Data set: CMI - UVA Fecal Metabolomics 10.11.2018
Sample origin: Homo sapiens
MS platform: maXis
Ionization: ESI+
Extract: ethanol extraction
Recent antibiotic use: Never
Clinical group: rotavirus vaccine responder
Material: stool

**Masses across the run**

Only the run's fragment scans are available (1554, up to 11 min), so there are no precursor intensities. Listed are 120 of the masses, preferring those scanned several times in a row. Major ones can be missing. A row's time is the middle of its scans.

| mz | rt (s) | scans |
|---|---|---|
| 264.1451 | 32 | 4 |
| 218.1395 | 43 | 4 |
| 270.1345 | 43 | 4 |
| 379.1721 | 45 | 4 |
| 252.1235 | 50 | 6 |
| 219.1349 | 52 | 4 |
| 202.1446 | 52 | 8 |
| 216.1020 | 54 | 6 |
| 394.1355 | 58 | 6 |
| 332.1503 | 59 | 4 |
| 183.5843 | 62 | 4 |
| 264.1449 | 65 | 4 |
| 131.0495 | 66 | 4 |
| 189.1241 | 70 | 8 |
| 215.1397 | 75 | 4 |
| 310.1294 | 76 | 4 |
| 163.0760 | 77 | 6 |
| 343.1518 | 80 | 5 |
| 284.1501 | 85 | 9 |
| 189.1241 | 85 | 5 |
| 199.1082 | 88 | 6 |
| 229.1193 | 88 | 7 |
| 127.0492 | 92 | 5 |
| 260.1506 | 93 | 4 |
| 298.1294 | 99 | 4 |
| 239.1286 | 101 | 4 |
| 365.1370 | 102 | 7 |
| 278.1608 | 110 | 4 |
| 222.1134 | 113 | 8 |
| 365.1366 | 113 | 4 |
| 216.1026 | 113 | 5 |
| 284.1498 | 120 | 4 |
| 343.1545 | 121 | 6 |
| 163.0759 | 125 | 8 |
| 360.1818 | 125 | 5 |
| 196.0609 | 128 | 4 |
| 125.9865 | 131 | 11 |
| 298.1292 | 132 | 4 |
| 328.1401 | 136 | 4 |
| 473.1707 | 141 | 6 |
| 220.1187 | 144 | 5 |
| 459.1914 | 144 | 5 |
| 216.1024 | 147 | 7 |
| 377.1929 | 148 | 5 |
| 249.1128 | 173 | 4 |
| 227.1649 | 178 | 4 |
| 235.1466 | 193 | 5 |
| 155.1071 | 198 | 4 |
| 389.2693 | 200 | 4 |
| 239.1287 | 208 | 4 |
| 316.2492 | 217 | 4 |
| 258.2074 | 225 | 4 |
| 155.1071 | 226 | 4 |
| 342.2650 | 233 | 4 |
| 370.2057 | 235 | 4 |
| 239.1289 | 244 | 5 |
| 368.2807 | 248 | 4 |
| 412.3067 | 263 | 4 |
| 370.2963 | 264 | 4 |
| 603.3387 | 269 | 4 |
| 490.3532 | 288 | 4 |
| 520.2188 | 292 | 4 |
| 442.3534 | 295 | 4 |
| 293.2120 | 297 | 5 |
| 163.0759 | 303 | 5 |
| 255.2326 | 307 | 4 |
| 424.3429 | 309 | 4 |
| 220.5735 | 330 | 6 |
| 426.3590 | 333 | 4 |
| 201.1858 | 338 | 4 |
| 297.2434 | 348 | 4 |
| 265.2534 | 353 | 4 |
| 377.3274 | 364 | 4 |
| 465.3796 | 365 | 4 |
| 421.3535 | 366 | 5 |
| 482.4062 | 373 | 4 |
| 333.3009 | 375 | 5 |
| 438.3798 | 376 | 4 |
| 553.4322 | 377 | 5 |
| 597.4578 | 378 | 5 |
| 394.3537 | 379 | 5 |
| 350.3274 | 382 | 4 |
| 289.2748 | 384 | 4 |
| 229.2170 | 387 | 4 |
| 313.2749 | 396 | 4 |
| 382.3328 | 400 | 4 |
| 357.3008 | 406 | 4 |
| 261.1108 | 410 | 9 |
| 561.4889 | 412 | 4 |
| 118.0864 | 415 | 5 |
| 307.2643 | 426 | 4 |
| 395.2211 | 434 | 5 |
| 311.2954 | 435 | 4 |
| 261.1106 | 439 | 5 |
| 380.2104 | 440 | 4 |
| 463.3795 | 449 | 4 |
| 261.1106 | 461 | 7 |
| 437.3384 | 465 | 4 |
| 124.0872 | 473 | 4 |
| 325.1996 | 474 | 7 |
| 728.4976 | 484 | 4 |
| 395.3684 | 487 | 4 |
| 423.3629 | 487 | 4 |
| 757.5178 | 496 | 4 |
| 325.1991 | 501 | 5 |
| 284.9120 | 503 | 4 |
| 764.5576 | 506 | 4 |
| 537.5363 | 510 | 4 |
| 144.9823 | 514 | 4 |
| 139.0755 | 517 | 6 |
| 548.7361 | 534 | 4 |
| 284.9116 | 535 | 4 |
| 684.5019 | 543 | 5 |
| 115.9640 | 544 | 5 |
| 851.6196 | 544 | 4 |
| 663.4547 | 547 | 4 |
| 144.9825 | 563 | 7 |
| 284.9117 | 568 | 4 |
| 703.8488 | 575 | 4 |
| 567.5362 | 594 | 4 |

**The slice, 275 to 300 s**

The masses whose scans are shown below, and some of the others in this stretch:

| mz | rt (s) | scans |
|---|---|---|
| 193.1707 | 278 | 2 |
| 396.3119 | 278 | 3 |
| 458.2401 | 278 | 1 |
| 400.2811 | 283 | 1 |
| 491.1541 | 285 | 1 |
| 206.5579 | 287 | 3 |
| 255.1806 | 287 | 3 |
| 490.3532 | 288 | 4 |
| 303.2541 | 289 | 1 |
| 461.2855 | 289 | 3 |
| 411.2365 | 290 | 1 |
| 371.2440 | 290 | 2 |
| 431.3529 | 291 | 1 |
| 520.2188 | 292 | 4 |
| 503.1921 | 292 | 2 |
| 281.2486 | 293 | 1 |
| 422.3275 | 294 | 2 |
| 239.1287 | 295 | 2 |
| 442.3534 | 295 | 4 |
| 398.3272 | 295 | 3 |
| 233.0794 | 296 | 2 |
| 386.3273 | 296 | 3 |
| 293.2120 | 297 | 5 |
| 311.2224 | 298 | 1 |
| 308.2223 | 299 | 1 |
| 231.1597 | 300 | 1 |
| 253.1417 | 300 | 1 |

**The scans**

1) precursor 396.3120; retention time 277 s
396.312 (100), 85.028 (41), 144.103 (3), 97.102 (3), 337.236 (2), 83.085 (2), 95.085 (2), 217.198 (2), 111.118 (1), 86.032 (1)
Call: Fragments are those of a acylcarnitine. Mass fits CAR 16:2, C23H41NO4, as [M+H]+.
Peak formulas, by exact mass: 83.085 C6H11+; 85.028 C4H5O2+; 95.085 C7H11+; 97.102 C7H13+; 396.312 C23H42NO4+ precursor

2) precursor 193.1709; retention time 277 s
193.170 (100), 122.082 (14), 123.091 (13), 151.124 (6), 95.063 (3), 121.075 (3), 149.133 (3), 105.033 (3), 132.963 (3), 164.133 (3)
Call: Tentative composition C12H21N2+. This scan alone may not settle the call.

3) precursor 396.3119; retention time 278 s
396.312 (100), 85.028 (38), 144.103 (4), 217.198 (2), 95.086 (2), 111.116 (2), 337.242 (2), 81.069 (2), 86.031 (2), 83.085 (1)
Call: The ion is C23H42NO4+. Likely class: Fatty Acyls.
Peak formulas, by exact mass: 85.028 C4H5O2+; 95.086 C7H11+; 144.103 C7H14NO2+; 396.312 C23H42NO4+ precursor

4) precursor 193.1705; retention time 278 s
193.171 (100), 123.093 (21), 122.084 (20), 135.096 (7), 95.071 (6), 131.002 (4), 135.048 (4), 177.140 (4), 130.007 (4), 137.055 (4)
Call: Tentative composition C12H21N2+.

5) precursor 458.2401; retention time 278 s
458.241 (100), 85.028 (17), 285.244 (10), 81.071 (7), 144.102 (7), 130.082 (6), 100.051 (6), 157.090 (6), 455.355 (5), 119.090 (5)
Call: Low-mass fragments fit 100.051 C3H6N3O+, 85.028 C4H5O2+.

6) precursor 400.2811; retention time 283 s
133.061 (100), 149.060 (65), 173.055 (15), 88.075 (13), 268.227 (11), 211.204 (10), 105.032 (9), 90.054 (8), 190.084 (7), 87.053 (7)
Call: Ion C20H38N3O5+, likely [M+H]+ of C20H37N3O5; structure open.
Chance of each structure for C20H37N3O5 [M+H]+: CCCCCCCCCCCCCC(=O)NCC(=O)NC(CC(N)=O)C(=O)O 0.42; something else 0.58
Peak formulas, by exact mass: 88.075 C4H10NO+; 133.061 C4H9N2O3+; 149.060 C9H9O2+; 173.055 C6H9N2O4+; 268.227 C16H30NO2+

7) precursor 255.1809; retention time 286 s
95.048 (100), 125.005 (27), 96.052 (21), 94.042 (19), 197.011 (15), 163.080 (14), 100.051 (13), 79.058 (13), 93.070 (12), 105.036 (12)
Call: No confident match or formula.

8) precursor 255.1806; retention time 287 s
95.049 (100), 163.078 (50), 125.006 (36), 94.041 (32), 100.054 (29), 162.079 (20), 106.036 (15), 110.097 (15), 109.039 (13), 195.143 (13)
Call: Low-mass fragments fit 110.097 C7H12N+.

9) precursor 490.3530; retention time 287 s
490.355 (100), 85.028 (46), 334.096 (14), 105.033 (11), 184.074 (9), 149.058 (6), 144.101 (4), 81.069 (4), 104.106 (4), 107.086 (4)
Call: The ion is C29H48NO5+.
Peak formulas, by exact mass: 81.069 C6H9+; 85.028 C4H5O2+; 105.033 C7H5O+; 107.086 C8H11+; 490.355 C29H48NO5+ precursor

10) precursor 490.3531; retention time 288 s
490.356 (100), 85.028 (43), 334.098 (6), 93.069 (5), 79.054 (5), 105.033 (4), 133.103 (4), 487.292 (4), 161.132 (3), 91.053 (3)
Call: The ion is C29H48NO5+.
Peak formulas, by exact mass: 79.054 C6H7+; 85.028 C4H5O2+; 93.069 C7H9+; 105.033 C7H5O+; 490.356 C29H48NO5+ precursor

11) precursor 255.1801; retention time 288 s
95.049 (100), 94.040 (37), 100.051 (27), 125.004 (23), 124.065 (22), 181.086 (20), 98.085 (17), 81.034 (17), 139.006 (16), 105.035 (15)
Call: Low-mass fragments fit 100.051 C3H6N3O+, 94.040 C4H4N3+, 81.034 C5H5O+.

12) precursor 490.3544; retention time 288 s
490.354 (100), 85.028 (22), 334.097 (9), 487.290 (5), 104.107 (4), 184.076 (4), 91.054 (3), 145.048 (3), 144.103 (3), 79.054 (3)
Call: A weak lead: CAR 22:5;O, C29H47NO5, [M+H]+.
Peak formulas, by exact mass: 79.054 C6H7+; 85.028 C4H5O2+; 91.054 C7H7+; 104.107 C5H14NO+; 144.103 C7H14NO2+; 184.076 C12H10NO+; 490.354 C29H48NO5+ precursor

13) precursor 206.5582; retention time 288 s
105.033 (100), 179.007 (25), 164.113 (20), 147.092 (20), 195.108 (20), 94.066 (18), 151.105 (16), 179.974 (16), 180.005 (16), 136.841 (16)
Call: No annotation.

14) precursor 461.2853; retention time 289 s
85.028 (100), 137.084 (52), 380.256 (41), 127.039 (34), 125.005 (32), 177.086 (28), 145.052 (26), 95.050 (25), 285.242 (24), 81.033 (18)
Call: Low-mass fragments fit 127.039 C6H7O3+, 95.050 C6H7O+, 85.028 C4H5O2+.

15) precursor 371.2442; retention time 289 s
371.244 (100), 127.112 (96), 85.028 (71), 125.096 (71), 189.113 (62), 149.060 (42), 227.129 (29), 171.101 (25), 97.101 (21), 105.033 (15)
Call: Tentative composition C20H35O6+. This scan alone may not settle the call.
Peak formulas, by exact mass: 85.028 C4H5O2+; 97.101 C7H13+; 105.033 C7H5O+; 125.096 C8H13O+; 127.112 C8H15O+; 149.060 C9H9O2+; 171.101 C9H15O3+; 189.113 C9H17O4+; 227.129 C12H19O4+; 371.244 C20H35O6+ precursor

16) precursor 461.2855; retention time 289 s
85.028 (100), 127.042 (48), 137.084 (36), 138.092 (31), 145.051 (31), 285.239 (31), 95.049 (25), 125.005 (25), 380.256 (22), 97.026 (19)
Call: Low-mass fragments fit 138.092 C8H12NO+, 85.028 C4H5O2+.

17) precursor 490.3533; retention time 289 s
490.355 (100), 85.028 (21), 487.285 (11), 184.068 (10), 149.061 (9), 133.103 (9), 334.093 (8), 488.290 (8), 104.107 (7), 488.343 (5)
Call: Tentative composition C29H48NO5+.

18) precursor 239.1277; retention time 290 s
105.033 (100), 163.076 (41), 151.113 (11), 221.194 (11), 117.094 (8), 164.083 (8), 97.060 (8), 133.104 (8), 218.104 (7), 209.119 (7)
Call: Tentative composition C13H19O4+. Likely class: Benzene and substituted derivatives.
Peak formulas, by exact mass: 105.033 C7H5O+; 151.113 C10H15O+ loss of C3H4O3; 163.076 C10H11O2+ loss of C3H8O2

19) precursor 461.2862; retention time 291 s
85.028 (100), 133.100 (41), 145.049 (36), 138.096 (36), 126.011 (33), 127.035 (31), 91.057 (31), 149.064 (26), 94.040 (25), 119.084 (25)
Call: Low-mass fragments fit 94.040 C4H4N3+, 85.028 C4H5O2+.

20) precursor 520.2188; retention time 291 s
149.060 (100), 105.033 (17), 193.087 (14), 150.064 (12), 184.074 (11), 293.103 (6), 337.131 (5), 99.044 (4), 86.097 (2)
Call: Ion C26H34NO10+, likely [M+NH4]+ of C26H30O10; structure open. Likely class: Benzene and substituted derivatives.
Chance of each structure for C26H30O10 [M+NH4]+: O=C(CCC(=O)OCCOCCOC(=O)c1ccccc1)OCCOCCOC(=O)c1ccccc1 (in silico) 0.23; something else 0.77
Peak formulas, by exact mass: 99.044 C5H7O2+; 105.033 C7H5O+; 149.060 C9H9O2+; 193.087 C11H13O3+; 293.103 C15H17O6+

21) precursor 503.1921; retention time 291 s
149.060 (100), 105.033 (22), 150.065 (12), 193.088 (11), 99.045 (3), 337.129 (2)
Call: Appears at about the same time as scan 20, and the two masses fit one molecule, C26H30O10, as [M+NH4]+ there and [M+H]+ here. The ion is then C26H31O10+.
Peak formulas, by exact mass: 105.033 C7H5O+; 149.060 C9H9O2+

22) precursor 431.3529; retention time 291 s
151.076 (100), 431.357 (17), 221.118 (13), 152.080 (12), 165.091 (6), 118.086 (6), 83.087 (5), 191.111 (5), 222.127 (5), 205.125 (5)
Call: The ion is C28H47O3+.
Peak formulas, by exact mass: 151.076 C9H11O2+; 165.091 C10H13O2+; 221.118 C13H17O3+; 431.357 C28H47O3+ precursor

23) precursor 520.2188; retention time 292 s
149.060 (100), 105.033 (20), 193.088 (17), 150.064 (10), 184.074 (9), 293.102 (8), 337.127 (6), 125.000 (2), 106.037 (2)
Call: Ion C26H34NO10+, likely [M+NH4]+ of C26H30O10; structure open. Likely class: Benzene and substituted derivatives.
Chance of each structure for C26H30O10 [M+NH4]+: O=C(CCC(=O)OCCOCCOC(=O)c1ccccc1)OCCOCCOC(=O)c1ccccc1 (in silico) 0.23; something else 0.77
Peak formulas, by exact mass: 105.033 C7H5O+; 149.060 C9H9O2+; 293.102 C15H17O6+

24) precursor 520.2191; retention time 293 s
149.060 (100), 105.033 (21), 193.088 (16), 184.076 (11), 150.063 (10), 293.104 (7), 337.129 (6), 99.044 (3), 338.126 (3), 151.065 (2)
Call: Ion C26H34NO10+, likely [M+NH4]+ of C26H30O10; structure open. Likely class: Benzene and substituted derivatives.
Chance of each structure for C26H30O10 [M+NH4]+: O=C(CCC(=O)OCCOCCOC(=O)c1ccccc1)OCCOCCOC(=O)c1ccccc1 (in silico) 0.23; something else 0.77
Peak formulas, by exact mass: 105.033 C7H5O+; 149.060 C9H9O2+; 184.076 C12H10NO+; 337.129 C17H21O7+

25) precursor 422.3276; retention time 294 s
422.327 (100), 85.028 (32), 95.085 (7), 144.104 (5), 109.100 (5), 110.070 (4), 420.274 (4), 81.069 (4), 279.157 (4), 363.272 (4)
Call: The ion is C25H44NO4+. Likely class: Fatty Acyls.
Peak formulas, by exact mass: 85.028 C4H5O2+; 95.085 C7H11+; 422.327 C25H44NO4+ precursor

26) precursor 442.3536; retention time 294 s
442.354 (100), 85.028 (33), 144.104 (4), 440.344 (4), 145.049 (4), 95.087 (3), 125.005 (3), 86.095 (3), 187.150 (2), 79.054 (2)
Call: Tentative composition C25H48NO5+. Likely class: Fatty Acyls.
Peak formulas, by exact mass: 79.054 C6H7+; 85.028 C4H5O2+; 95.087 C7H11+; 145.049 C6H9O4+; 442.354 C25H48NO5+ precursor

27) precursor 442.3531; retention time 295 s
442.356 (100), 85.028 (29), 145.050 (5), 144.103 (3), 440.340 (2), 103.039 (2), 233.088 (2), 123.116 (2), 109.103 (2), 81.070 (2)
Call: acylcarnitine; CAR 18:1;O; C25H47NO5; [M+H]+. Only the carbons, unsaturation and extra oxygens of the chain are known.
Peak formulas, by exact mass: 81.070 C6H9+; 85.028 C4H5O2+; 103.039 C4H7O3+; 144.103 C7H14NO2+; 145.050 C6H9O4+; 442.356 C25H48NO5+ precursor

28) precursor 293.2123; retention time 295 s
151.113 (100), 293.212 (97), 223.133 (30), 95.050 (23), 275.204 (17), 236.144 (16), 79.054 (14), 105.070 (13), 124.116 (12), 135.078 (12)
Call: The ion is C18H29O3+.
Chance of each structure for C18H28O3 [M+H]+: Mueggelone, CCC=CCC1OC1C=CC1CCCCCCCC(=O)O1 0.14; something else 0.86
Peak formulas, by exact mass: 79.054 C6H7+; 95.050 C6H7O+; 105.070 C8H9+; 151.113 C10H15O+; 223.133 C13H19O3+ loss of C5H10; 293.212 C18H29O3+ precursor

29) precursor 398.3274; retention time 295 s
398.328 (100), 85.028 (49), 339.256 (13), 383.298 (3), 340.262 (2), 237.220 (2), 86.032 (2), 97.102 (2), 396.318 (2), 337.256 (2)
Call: The ion is C23H44NO4+. Likely class: Fatty Acyls. This scan alone may not settle the call.
Peak formulas, by exact mass: 85.028 C4H5O2+; 398.328 C23H44NO4+ precursor

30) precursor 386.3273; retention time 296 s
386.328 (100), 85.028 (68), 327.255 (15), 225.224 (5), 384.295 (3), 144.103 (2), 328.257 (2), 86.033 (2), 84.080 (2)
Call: CAR 15:0, C22H43NO4, [M+H]+; acylcarnitine by its class-specific fragments.
Peak formulas, by exact mass: 85.028 C4H5O2+; 386.328 C22H44NO4+ precursor

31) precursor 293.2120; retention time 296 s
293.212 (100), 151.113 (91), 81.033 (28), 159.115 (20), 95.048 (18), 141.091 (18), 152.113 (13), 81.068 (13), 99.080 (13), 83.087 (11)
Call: The ion is C18H29O3+.
Chance of each structure for C18H28O3 [M+H]+: Mueggelone, CCC=CCC1OC1C=CC1CCCCCCCC(=O)O1 0.07; something else 0.93
Peak formulas, by exact mass: 81.033 C5H5O+; 99.080 C6H11O+; 141.091 C8H13O2+; 151.113 C10H15O+; 293.212 C18H29O3+ precursor

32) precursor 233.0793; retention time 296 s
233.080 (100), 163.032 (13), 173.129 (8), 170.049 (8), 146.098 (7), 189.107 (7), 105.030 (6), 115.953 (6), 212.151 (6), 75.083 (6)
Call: Tentative composition C11H14NaO4+. This scan alone may not settle the call.

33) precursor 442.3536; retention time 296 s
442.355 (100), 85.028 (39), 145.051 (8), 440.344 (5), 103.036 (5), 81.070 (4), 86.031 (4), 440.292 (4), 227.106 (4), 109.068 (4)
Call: [M+H]+ of CAR 18:1;O, C25H47NO5 (rule-based lipid annotation). Only the carbons, unsaturation and extra oxygens of the chain are known.
Peak formulas, by exact mass: 81.070 C6H9+; 85.028 C4H5O2+; 145.051 C6H9O4+; 442.355 C25H48NO5+ precursor

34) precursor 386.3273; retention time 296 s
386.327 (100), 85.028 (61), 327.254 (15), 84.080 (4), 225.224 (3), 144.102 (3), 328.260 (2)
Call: [M+H]+ of CAR 15:0, C22H43NO4 (rule-based lipid annotation).
Peak formulas, by exact mass: 85.028 C4H5O2+; 144.102 C7H14NO2+; 327.254 C19H35O4+ loss of C3H9N; 386.327 C22H44NO4+ precursor

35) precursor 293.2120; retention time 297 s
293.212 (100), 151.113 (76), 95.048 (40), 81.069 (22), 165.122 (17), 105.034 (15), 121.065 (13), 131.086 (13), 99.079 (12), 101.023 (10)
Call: The ion is C18H29O3+.
Chance of each structure for C18H28O3 [M+H]+: 12,13(S)-EOTrE, CCC=CCC1OC1=CC=CCCCCCCCC(=O)O 0.15; something else 0.85
Peak formulas, by exact mass: 95.048 C6H7O+; 101.023 C4H5O3+; 105.034 C7H5O+; 121.065 C8H9O+; 131.086 C10H11+; 151.113 C10H15O+; 293.212 C18H29O3+ precursor

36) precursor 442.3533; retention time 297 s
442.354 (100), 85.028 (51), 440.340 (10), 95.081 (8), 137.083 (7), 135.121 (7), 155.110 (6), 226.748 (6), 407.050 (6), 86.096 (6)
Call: acylcarnitine; CAR 18:1;O; C25H47NO5; [M+H]+.
Peak formulas, by exact mass: 85.028 C4H5O2+; 86.096 C5H12N+; 137.083 C8H11NO+•; 442.354 C25H48NO5+ precursor

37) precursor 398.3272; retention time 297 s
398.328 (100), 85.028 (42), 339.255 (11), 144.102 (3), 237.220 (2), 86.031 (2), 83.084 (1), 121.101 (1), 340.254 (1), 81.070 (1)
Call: Ion C23H44NO4+, likely [M]+ of C23H44NO4; structure open. Likely class: Fatty Acyls.
Peak formulas, by exact mass: 85.028 C4H5O2+; 144.102 C7H14NO2+; 339.255 C20H35O4+ loss of C3H9N; 398.328 C23H44NO4+ precursor

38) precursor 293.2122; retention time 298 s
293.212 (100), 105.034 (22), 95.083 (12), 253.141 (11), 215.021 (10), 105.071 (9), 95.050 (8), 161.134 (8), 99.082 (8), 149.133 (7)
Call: The ion is C18H29O3+.

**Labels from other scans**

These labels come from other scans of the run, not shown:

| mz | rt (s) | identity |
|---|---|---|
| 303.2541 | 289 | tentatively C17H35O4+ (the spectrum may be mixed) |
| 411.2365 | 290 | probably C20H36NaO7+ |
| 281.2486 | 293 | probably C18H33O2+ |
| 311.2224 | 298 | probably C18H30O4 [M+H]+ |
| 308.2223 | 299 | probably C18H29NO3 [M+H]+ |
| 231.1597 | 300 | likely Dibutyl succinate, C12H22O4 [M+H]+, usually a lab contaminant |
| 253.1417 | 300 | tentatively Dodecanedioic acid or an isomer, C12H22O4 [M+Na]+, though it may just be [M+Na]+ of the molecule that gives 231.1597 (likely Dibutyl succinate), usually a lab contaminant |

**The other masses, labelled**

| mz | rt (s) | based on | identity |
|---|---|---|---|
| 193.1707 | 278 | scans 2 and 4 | tentatively C12H21N2+ |
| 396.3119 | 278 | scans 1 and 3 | CAR 16:2, C23H41NO4 [M+H]+ |
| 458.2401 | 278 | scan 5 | unlabelled |
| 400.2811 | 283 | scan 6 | probably C20H37N3O5 [M+H]+ |
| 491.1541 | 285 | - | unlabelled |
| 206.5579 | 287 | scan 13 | unlabelled |
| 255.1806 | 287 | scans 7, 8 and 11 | unlabelled |
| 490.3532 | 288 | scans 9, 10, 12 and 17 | tentatively CAR 22:5;O, C29H47NO5 [M+H]+ |
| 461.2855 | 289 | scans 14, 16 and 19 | unlabelled |
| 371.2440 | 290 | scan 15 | tentatively C20H35O6+ |
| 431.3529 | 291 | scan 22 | C28H47O3+ |
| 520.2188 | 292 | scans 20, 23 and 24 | probably C26H30O10 [M+NH4]+ |
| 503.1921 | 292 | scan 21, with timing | probably [M+H]+ of the molecule that gives 520.2188 (C26H30O10) |
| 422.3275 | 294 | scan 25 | C25H44NO4+ |
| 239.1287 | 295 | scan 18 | tentatively C13H19O4+ |
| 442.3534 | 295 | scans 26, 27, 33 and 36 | CAR 18:1;O, C25H47NO5 [M+H]+ |
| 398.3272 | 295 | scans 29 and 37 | probably C23H44NO4 [M]+ |
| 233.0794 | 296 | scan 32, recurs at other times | tentatively C11H14NaO4+ (perhaps background, or a peak's tail) |
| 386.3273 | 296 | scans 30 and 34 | CAR 15:0, C22H43NO4 [M+H]+ |
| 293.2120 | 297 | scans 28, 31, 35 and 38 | C18H29O3+ |

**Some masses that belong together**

- At 292 s, 2 masses probably come from one molecule, C26H30O10: 520.2188 [M+NH4]+ and 503.1921 [M+H]+.